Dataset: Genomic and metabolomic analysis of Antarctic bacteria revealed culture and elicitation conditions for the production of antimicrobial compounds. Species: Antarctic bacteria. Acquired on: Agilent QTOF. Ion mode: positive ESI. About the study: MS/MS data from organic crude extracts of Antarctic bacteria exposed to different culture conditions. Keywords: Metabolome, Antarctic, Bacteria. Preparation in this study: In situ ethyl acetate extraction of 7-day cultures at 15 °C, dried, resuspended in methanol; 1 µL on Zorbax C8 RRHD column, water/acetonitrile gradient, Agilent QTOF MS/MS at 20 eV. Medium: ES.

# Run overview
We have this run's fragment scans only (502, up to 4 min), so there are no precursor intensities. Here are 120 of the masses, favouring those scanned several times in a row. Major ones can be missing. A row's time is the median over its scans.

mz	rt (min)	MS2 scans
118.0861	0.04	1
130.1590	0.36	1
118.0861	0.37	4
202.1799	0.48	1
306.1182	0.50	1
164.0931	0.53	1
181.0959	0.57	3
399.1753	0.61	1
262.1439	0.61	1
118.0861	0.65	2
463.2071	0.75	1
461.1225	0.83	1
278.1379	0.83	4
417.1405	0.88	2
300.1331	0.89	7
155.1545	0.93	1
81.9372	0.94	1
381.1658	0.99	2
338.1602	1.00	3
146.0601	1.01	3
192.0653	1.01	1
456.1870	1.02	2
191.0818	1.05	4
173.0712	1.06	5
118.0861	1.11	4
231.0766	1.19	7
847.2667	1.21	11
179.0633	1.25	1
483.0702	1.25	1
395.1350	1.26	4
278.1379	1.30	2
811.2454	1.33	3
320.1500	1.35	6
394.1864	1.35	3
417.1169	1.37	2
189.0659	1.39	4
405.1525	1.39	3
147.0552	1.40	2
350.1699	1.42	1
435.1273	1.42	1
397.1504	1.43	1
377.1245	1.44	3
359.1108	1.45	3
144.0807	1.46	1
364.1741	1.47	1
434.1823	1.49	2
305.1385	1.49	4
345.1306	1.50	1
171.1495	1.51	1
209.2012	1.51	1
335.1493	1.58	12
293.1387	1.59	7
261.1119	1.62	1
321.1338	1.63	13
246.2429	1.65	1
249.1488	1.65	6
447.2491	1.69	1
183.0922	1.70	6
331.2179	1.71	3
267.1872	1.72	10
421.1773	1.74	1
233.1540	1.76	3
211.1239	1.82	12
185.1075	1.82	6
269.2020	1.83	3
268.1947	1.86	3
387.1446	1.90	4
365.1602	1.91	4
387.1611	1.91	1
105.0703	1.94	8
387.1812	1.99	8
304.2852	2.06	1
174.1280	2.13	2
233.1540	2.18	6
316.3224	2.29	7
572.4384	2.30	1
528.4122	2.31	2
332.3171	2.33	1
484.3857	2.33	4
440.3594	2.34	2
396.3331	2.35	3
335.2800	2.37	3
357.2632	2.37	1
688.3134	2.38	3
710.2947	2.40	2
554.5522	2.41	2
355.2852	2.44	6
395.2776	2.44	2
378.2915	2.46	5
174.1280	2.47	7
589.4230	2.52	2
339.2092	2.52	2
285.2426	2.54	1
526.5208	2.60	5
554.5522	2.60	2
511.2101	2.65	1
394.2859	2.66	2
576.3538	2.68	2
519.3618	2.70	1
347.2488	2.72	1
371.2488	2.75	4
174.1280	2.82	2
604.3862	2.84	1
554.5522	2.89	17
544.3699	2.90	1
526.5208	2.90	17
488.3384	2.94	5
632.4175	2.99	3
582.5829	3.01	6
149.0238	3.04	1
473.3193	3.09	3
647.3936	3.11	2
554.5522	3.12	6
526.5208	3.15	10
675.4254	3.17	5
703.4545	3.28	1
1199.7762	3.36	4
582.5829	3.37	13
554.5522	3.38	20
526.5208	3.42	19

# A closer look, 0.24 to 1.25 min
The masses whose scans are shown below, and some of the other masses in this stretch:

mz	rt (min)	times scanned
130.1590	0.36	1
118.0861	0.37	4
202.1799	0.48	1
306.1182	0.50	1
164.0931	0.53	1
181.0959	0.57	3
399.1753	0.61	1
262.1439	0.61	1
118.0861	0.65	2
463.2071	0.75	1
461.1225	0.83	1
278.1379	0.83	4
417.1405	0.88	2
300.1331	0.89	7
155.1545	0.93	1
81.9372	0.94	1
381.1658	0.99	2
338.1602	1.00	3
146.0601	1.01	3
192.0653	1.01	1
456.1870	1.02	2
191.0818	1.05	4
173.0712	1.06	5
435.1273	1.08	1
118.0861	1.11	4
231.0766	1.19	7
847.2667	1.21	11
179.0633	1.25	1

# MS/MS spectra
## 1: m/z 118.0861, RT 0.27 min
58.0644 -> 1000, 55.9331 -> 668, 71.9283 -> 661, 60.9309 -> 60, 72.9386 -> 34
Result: Ion formula C5H12NO2+; adduct and structure open. Some main peaks are unassigned, so the spectrum may be mixed.

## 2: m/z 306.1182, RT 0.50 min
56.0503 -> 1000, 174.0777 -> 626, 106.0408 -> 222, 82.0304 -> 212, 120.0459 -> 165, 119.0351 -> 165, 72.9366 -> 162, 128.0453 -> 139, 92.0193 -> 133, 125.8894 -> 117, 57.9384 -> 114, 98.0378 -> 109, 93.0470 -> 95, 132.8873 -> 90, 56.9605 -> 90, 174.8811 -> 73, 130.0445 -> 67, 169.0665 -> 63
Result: [M+H]+ of C13H15N5O4; best candidate, uncertain: C#CCNc1ncnc2c1ncn2C1OC(CO)C(O)C1O. (p = 0.69).
Annotated peaks:
- m/z 174.0777 C8H8N5+
- m/z 128.0453 C4H6N3O2+
- m/z 119.0351 C5H3N4+
- m/z 56.0503 C3H6N+
Chance of each structure for C13H15N5O4 [M+H]+:
- C#CCNc1ncnc2c1ncn2C1OC(CO)C(O)C1O: 0.69
- none of these: 0.31

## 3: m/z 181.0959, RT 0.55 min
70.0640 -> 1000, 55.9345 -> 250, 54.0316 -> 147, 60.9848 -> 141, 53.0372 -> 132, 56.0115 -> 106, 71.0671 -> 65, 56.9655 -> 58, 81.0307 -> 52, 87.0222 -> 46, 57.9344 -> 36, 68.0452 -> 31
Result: Ion formula C9H13N2O2+; adduct and structure open. This scan alone may not settle the call. (p = 0.98).
Annotated peaks:
- m/z 70.0640 C4H8N+
- m/z 56.0115 C2H2NO+
- m/z 53.0372 C4H5+

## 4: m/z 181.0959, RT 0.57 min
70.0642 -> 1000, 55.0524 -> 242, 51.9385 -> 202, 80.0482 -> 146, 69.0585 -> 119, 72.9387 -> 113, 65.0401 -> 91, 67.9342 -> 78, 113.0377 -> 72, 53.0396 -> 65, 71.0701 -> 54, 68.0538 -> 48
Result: Ion formula probably C9H13N2O2+. (p = 0.81).
Annotated peaks:
- m/z 80.0482 C5H6N+
- m/z 70.0642 C4H8N+
- m/z 53.0396 C4H5+

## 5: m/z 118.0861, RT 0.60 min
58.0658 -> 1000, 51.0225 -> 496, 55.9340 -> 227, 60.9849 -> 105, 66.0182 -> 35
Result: Ion formula probably C5H12NO2+. (p = 0.86).
Annotated peaks:
- m/z 58.0658 C3H8N+ (C2H4O2 lost)
- m/z 51.0225 C4H3+

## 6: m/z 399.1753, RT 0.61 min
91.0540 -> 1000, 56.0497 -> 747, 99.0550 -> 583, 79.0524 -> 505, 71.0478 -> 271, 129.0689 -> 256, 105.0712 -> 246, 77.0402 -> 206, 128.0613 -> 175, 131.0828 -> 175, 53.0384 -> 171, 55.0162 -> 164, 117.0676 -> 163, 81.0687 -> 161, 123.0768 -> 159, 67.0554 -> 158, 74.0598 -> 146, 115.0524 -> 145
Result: Fragments with one fitting formula: 74.0598 C3H8NO+, 67.0554 C5H7+, 56.0497 C3H6N+, 55.0162 C3H3O+.

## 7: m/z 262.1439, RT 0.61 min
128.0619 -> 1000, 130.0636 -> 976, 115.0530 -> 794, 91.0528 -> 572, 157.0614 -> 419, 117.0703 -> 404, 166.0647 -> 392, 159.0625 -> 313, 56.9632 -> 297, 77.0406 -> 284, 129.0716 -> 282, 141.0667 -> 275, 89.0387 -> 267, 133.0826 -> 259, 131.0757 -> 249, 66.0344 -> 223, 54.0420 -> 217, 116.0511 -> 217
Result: C15H20NO3+; most likely C15H19NO3 as [M+H]+. No structure assigned. (p = 0.74).
Annotated peaks:
- m/z 166.0647 C12H8N+
- m/z 130.0636 C9H8N+
- m/z 117.0703 C9H9+
- m/z 115.0530 C9H7+
- m/z 91.0528 C7H7+
- m/z 89.0387 C7H5+
- m/z 66.0344 C4H4N+

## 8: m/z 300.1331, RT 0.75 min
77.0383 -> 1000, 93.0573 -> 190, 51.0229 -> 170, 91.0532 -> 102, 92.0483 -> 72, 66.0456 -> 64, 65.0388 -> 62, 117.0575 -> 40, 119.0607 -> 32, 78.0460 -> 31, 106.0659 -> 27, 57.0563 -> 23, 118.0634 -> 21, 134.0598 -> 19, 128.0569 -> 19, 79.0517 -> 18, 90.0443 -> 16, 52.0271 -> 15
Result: C16H18N3O3+; most likely C16H17N3O3 as [M+H]+. No structure assigned. (p = 0.78).
Annotated peaks:
- m/z 92.0483 C6H6N+
- m/z 91.0532 C7H7+
- m/z 77.0383 C6H5+
- m/z 65.0388 C5H5+
- m/z 51.0229 C4H3+

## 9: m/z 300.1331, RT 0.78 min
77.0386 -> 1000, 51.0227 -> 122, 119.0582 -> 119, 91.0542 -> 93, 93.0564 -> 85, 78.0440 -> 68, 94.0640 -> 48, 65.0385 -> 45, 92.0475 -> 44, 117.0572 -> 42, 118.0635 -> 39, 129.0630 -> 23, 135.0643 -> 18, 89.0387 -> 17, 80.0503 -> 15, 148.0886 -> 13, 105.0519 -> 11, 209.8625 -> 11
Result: C16H18N3O3+; most likely C16H17N3O3 as [M+H]+. No structure assigned. (p = 0.78).
Annotated peaks:
- m/z 94.0640 C6H8N+
- m/z 91.0542 C7H7+
- m/z 77.0386 C6H5+
- m/z 65.0385 C5H5+
- m/z 51.0227 C4H3+

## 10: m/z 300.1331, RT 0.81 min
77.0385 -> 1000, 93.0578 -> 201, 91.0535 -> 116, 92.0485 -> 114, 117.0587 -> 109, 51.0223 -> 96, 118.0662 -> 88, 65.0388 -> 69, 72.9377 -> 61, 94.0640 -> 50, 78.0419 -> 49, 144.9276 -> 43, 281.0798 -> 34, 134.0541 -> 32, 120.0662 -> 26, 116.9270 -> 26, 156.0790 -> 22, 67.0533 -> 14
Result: C16H18N3O3+; most likely C16H17N3O3 as [M+H]+. No structure assigned. (p = 0.77).
Annotated peaks:
- m/z 118.0662 C8H8N+
- m/z 92.0485 C6H6N+
- m/z 91.0535 C7H7+
- m/z 77.0385 C6H5+
- m/z 65.0388 C5H5+
- m/z 51.0223 C4H3+

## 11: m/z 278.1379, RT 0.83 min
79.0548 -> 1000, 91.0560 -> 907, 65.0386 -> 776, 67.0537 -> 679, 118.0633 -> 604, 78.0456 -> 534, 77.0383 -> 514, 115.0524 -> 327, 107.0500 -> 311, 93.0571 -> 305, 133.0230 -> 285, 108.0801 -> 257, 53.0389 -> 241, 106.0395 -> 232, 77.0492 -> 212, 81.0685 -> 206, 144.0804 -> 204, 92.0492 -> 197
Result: [M+H]+ of C15H19NO4; best candidate, uncertain: 4-(Diglycidylamino)phenyl glycidyl ether, c1cc(N(CC2CO2)CC2CO2)ccc1OCC1CO1. (p = 0.50).
Annotated peaks:
- m/z 144.0804 C10H10N+
- m/z 118.0633 C8H8N+
- m/z 115.0524 C9H7+
- m/z 108.0801 C7H10N+
- m/z 107.0500 C7H7O+
- m/z 92.0492 C6H6N+
- m/z 81.0685 C6H9+
- m/z 79.0548 C6H7+
- m/z 77.0383 C6H5+
- m/z 67.0537 C5H7+
- m/z 65.0386 C5H5+
- m/z 53.0389 C4H5+
Chance of each structure for C15H19NO4 [M+H]+:
- 4-(Diglycidylamino)phenyl glycidyl ether, c1cc(N(CC2CO2)CC2CO2)ccc1OCC1CO1: 0.50
- m-(2,3-epoxypropoxy)-N,N-bis(2,3-epoxypropyl)aniline, c1cc(OCC2CO2)cc(N(CC2CO2)CC2CO2)c1: 0.08
- Obscurolide A3, CC(O)C=CC1OC(=O)CC1Nc1ccc(CO)cc1: 0.04
- none of these: 0.38

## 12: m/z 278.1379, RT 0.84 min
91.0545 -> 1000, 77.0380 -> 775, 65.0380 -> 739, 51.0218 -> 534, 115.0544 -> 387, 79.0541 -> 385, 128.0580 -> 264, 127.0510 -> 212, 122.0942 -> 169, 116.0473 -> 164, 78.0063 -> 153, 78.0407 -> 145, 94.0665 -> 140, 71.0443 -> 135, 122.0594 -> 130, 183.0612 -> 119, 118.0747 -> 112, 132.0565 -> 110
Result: Ion formula probably C15H20NO4+. (p = 0.60).
Annotated peaks:
- m/z 122.0594 C7H8NO+
- m/z 115.0544 C9H7+
- m/z 94.0665 C6H8N+
- m/z 91.0545 C7H7+
- m/z 79.0541 C6H7+
- m/z 77.0380 C6H5+
- m/z 65.0380 C5H5+
- m/z 51.0218 C4H3+

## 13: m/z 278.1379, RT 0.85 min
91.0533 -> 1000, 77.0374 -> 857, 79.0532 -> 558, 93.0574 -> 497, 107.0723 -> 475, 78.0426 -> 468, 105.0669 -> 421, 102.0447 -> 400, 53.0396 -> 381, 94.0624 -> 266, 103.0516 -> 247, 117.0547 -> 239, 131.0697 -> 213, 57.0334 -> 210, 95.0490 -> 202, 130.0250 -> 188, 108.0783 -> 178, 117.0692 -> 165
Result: [M+H]+ of C15H19NO4, probably 4-(Diglycidylamino)phenyl glycidyl ether, c1cc(N(CC2CO2)CC2CO2)ccc1OCC1CO1. (p = 0.74).
Annotated peaks:
- m/z 131.0697 C6H11O3+
- m/z 117.0692 C9H9+
- m/z 117.0547 C5H9O3+
- m/z 95.0490 C6H7O+
- m/z 91.0533 C7H7+
- m/z 79.0532 C6H7+
- m/z 77.0374 C6H5+ phenyl
- m/z 57.0334 C3H5O+
- m/z 53.0396 C4H5+
Chance of each structure for C15H19NO4 [M+H]+:
- 4-(Diglycidylamino)phenyl glycidyl ether, c1cc(N(CC2CO2)CC2CO2)ccc1OCC1CO1: 0.74
- m-(2,3-epoxypropoxy)-N,N-bis(2,3-epoxypropyl)aniline, c1cc(OCC2CO2)cc(N(CC2CO2)CC2CO2)c1: 0.10
- none of these: 0.16

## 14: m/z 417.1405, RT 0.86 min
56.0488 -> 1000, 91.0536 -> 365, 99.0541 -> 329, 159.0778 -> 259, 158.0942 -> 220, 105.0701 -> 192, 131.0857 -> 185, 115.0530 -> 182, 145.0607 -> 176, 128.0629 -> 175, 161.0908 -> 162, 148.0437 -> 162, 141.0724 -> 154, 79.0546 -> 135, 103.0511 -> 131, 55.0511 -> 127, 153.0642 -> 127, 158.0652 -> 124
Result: Fragments with one fitting formula: 131.0857 C10H11+, 105.0701 C8H9+, 79.0546 C6H7+, 56.0488 C3H6N+.

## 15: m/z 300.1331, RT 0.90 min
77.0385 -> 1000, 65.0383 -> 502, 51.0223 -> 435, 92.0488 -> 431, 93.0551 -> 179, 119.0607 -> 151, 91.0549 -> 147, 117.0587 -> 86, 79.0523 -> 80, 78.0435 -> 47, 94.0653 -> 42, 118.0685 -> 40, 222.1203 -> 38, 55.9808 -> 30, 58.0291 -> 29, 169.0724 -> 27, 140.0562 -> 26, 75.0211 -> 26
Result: C16H18N3O3+; most likely C16H17N3O3 as [M+H]+. No structure assigned. (p = 0.76).
Annotated peaks:
- m/z 119.0607 C7H7N2+
- m/z 94.0653 C6H8N+
- m/z 92.0488 C6H6N+
- m/z 91.0549 C7H7+
- m/z 79.0523 C6H7+
- m/z 77.0385 C6H5+
- m/z 65.0383 C5H5+
- m/z 51.0223 C4H3+

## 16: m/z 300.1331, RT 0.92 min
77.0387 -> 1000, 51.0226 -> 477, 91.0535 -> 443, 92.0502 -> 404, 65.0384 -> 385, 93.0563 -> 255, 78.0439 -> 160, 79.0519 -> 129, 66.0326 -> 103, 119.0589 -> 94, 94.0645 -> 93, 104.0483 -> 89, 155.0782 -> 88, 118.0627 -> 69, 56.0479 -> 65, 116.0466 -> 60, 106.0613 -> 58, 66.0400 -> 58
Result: C16H18N3O3+; most likely C16H17N3O3 as [M+H]+. No structure assigned. (p = 0.75).
Annotated peaks:
- m/z 119.0589 C7H7N2+
- m/z 104.0483 C7H6N+
- m/z 94.0645 C6H8N+
- m/z 92.0502 C6H6N+
- m/z 91.0535 C7H7+
- m/z 77.0387 C6H5+
- m/z 66.0326 C4H4N+
- m/z 65.0384 C5H5+
- m/z 56.0479 C3H6N+
- m/z 51.0226 C4H3+

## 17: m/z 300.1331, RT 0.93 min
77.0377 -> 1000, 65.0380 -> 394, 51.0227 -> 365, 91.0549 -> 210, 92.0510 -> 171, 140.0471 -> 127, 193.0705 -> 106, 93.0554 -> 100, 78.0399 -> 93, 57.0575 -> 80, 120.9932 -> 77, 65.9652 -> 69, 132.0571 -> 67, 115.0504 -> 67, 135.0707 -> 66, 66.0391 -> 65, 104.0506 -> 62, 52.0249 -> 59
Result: C16H18N3O3+; most likely C16H17N3O3 as [M+H]+. No structure assigned. (p = 0.74).
Annotated peaks:
- m/z 115.0504 C4H7N2O2+
- m/z 104.0506 C7H6N+
- m/z 93.0554 C3H9O3+
- m/z 91.0549 C7H7+
- m/z 77.0377 C6H5+
- m/z 65.0380 C5H5+
- m/z 51.0227 C4H3+

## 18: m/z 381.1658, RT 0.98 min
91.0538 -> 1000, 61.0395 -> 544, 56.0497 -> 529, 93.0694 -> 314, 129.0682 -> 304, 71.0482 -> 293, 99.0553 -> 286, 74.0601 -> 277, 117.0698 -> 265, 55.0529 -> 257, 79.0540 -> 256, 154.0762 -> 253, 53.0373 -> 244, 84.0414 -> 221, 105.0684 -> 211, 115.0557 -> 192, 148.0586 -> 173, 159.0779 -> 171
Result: Fragments with one fitting formula: 117.0698 C9H9+, 99.0553 C4H7N2O+, 79.0540 C6H7+, 74.0601 C3H8NO+, 56.0497 C3H6N+, 55.0529 C4H7+. Ranked ion formulas (unconfirmed): C19H21N6O3+ 0.12.

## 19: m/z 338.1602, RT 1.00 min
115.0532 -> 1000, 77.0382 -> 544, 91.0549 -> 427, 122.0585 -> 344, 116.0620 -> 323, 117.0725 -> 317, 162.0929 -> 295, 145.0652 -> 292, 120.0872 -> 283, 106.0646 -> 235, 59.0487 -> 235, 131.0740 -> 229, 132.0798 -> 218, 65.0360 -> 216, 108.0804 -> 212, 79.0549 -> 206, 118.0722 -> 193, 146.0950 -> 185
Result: Ion formula probably C17H24NO6+. This scan alone may not settle the call. (p = 0.76).
Annotated peaks:
- m/z 146.0950 C10H12N+
- m/z 145.0652 C10H9O+
- m/z 132.0798 C9H10N+
- m/z 122.0585 C7H8NO+
- m/z 115.0532 C9H7+
- m/z 108.0804 C7H10N+
- m/z 106.0646 C7H8N+
- m/z 91.0549 C7H7+
- m/z 79.0549 C6H7+
- m/z 77.0382 C6H5+
- m/z 59.0487 C3H7O+

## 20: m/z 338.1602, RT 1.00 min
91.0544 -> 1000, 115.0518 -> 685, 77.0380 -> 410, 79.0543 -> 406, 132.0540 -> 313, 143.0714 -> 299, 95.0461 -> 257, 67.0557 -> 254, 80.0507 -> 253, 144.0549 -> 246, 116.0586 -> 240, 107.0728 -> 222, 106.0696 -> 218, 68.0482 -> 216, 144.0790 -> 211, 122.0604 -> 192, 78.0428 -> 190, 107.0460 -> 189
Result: Ion formula probably C17H24NO6+. This scan alone may not settle the call. (p = 0.77).
Annotated peaks:
- m/z 144.0790 C10H10N+
- m/z 143.0714 C7H11O3+
- m/z 122.0604 C7H8NO+
- m/z 91.0544 C7H7+
- m/z 80.0507 C5H6N+
- m/z 79.0543 C6H7+
- m/z 77.0380 C6H5+
- m/z 68.0482 C4H6N+

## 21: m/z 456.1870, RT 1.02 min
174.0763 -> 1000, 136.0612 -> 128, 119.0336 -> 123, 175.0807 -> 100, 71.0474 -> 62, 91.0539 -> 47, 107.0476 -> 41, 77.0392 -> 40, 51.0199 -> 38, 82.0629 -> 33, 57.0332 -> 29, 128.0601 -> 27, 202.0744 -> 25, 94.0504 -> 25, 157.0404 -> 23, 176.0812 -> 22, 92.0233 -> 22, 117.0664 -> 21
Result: Unassigned.

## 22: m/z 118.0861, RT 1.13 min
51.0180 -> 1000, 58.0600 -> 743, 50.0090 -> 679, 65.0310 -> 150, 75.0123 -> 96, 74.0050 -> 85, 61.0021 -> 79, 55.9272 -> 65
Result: Ion formula C5H12NO2+; adduct and structure open. This scan alone may not settle the call. Some main peaks are unassigned, so the spectrum may be mixed.

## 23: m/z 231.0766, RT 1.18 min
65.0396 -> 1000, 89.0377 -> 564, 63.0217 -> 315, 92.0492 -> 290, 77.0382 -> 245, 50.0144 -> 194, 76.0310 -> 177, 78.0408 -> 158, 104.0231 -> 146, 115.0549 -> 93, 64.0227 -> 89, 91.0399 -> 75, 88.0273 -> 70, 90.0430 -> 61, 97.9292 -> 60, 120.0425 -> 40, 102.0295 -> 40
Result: Ion formula probably C12H11N2O3+. (p = 0.65).
Annotated peaks:
- m/z 120.0425 C7H6NO+
- m/z 115.0549 C9H7+
- m/z 92.0492 C6H6N+
- m/z 89.0377 C7H5+
- m/z 77.0382 C6H5+
- m/z 65.0396 C5H5+
- m/z 63.0217 C5H3+

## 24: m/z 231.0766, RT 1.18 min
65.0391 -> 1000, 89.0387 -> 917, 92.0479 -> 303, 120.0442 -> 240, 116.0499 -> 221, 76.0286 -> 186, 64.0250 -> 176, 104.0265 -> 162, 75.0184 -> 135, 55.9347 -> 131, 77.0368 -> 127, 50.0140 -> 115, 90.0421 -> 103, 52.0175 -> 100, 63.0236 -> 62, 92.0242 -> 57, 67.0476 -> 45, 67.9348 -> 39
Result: Ion formula probably C12H11N2O3+. (p = 0.65).
Annotated peaks:
- m/z 120.0442 C7H6NO+
- m/z 116.0499 C8H6N+
- m/z 92.0479 C6H6N+
- m/z 89.0387 C7H5+
- m/z 77.0368 C6H5+
- m/z 65.0391 C5H5+
- m/z 63.0236 C5H3+
- m/z 52.0175 C3H2N+

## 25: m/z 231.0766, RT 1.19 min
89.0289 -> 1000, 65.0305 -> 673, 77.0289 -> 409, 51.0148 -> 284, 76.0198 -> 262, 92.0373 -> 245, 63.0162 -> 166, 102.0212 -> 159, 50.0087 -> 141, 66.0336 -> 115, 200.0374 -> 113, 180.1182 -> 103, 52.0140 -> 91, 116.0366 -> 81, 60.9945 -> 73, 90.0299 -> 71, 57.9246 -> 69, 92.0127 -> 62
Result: Ion formula probably C12H11N2O3+. This scan alone may not settle the call. Some main peaks are unassigned, so the spectrum may be mixed.

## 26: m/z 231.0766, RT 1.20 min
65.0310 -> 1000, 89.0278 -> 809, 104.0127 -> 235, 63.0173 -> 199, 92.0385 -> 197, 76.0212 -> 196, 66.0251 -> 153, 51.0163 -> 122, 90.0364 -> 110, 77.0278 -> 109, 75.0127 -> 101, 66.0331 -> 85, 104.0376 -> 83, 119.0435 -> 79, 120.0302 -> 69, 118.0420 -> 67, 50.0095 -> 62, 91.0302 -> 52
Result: Ion formula probably C12H11N2O3+. This scan alone may not settle the call. Some main peaks are unassigned, so the spectrum may be mixed.

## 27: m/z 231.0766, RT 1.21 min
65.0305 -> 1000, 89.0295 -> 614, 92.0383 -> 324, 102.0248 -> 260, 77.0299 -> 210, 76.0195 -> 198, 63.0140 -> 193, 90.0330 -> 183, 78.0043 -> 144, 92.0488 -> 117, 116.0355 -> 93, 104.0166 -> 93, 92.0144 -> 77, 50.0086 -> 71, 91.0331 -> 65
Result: Ion formula probably C12H11N2O3+. This scan alone may not settle the call. Some main peaks are unassigned, so the spectrum may be mixed.

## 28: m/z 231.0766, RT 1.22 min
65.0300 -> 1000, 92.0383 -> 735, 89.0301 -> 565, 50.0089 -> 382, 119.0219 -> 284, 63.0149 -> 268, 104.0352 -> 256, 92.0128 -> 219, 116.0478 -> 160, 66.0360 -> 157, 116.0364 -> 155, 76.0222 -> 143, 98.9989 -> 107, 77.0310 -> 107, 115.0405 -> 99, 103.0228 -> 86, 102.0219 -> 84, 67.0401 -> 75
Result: Ion formula probably C12H11N2O3+. This scan alone may not settle the call. Some main peaks are unassigned, so the spectrum may be mixed.

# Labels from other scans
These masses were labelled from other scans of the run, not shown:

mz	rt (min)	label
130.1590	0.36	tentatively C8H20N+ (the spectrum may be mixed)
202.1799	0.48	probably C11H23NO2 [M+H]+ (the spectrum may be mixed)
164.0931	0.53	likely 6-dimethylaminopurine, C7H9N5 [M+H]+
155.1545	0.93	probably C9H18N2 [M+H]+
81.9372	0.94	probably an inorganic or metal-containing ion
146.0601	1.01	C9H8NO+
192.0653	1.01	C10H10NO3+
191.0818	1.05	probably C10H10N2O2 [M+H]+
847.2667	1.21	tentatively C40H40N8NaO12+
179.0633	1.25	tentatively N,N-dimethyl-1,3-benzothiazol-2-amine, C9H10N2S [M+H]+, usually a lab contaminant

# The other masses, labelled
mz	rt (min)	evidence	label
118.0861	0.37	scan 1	probably C5H12NO2+ (the spectrum may be mixed)
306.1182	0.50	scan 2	tentatively C#CCNc1ncnc2c1ncn2C1OC(CO)C(O)C1O, C13H15N5O4 [M+H]+
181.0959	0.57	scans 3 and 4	probably C9H13N2O2+
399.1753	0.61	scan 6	not assigned
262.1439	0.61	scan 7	probably C15H19NO3 [M+H]+
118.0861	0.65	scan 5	tentatively C5H12NO2+
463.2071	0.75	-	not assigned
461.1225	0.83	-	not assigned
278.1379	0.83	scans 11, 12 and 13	likely 4-(Diglycidylamino)phenyl glycidyl ether, C15H19NO4 [M+H]+
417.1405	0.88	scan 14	not assigned
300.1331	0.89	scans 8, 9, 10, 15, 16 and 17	probably C16H17N3O3 [M+H]+
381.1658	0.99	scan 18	not assigned
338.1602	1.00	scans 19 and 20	tentatively C17H24NO6+
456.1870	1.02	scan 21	not assigned
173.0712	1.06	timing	probably [M+H-H2O]+ of the molecule that gives 191.0818 (C10H10N2O2)
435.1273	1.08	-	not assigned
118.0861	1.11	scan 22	probably C5H12NO2+ (the spectrum may be mixed)
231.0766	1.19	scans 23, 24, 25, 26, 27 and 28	tentatively C12H11N2O3+

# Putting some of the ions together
- At 1.05 min, 2 masses probably come from one molecule, C10H10N2O2: 191.0818 [M+H]+ and 173.0712 [M+H-H2O]+.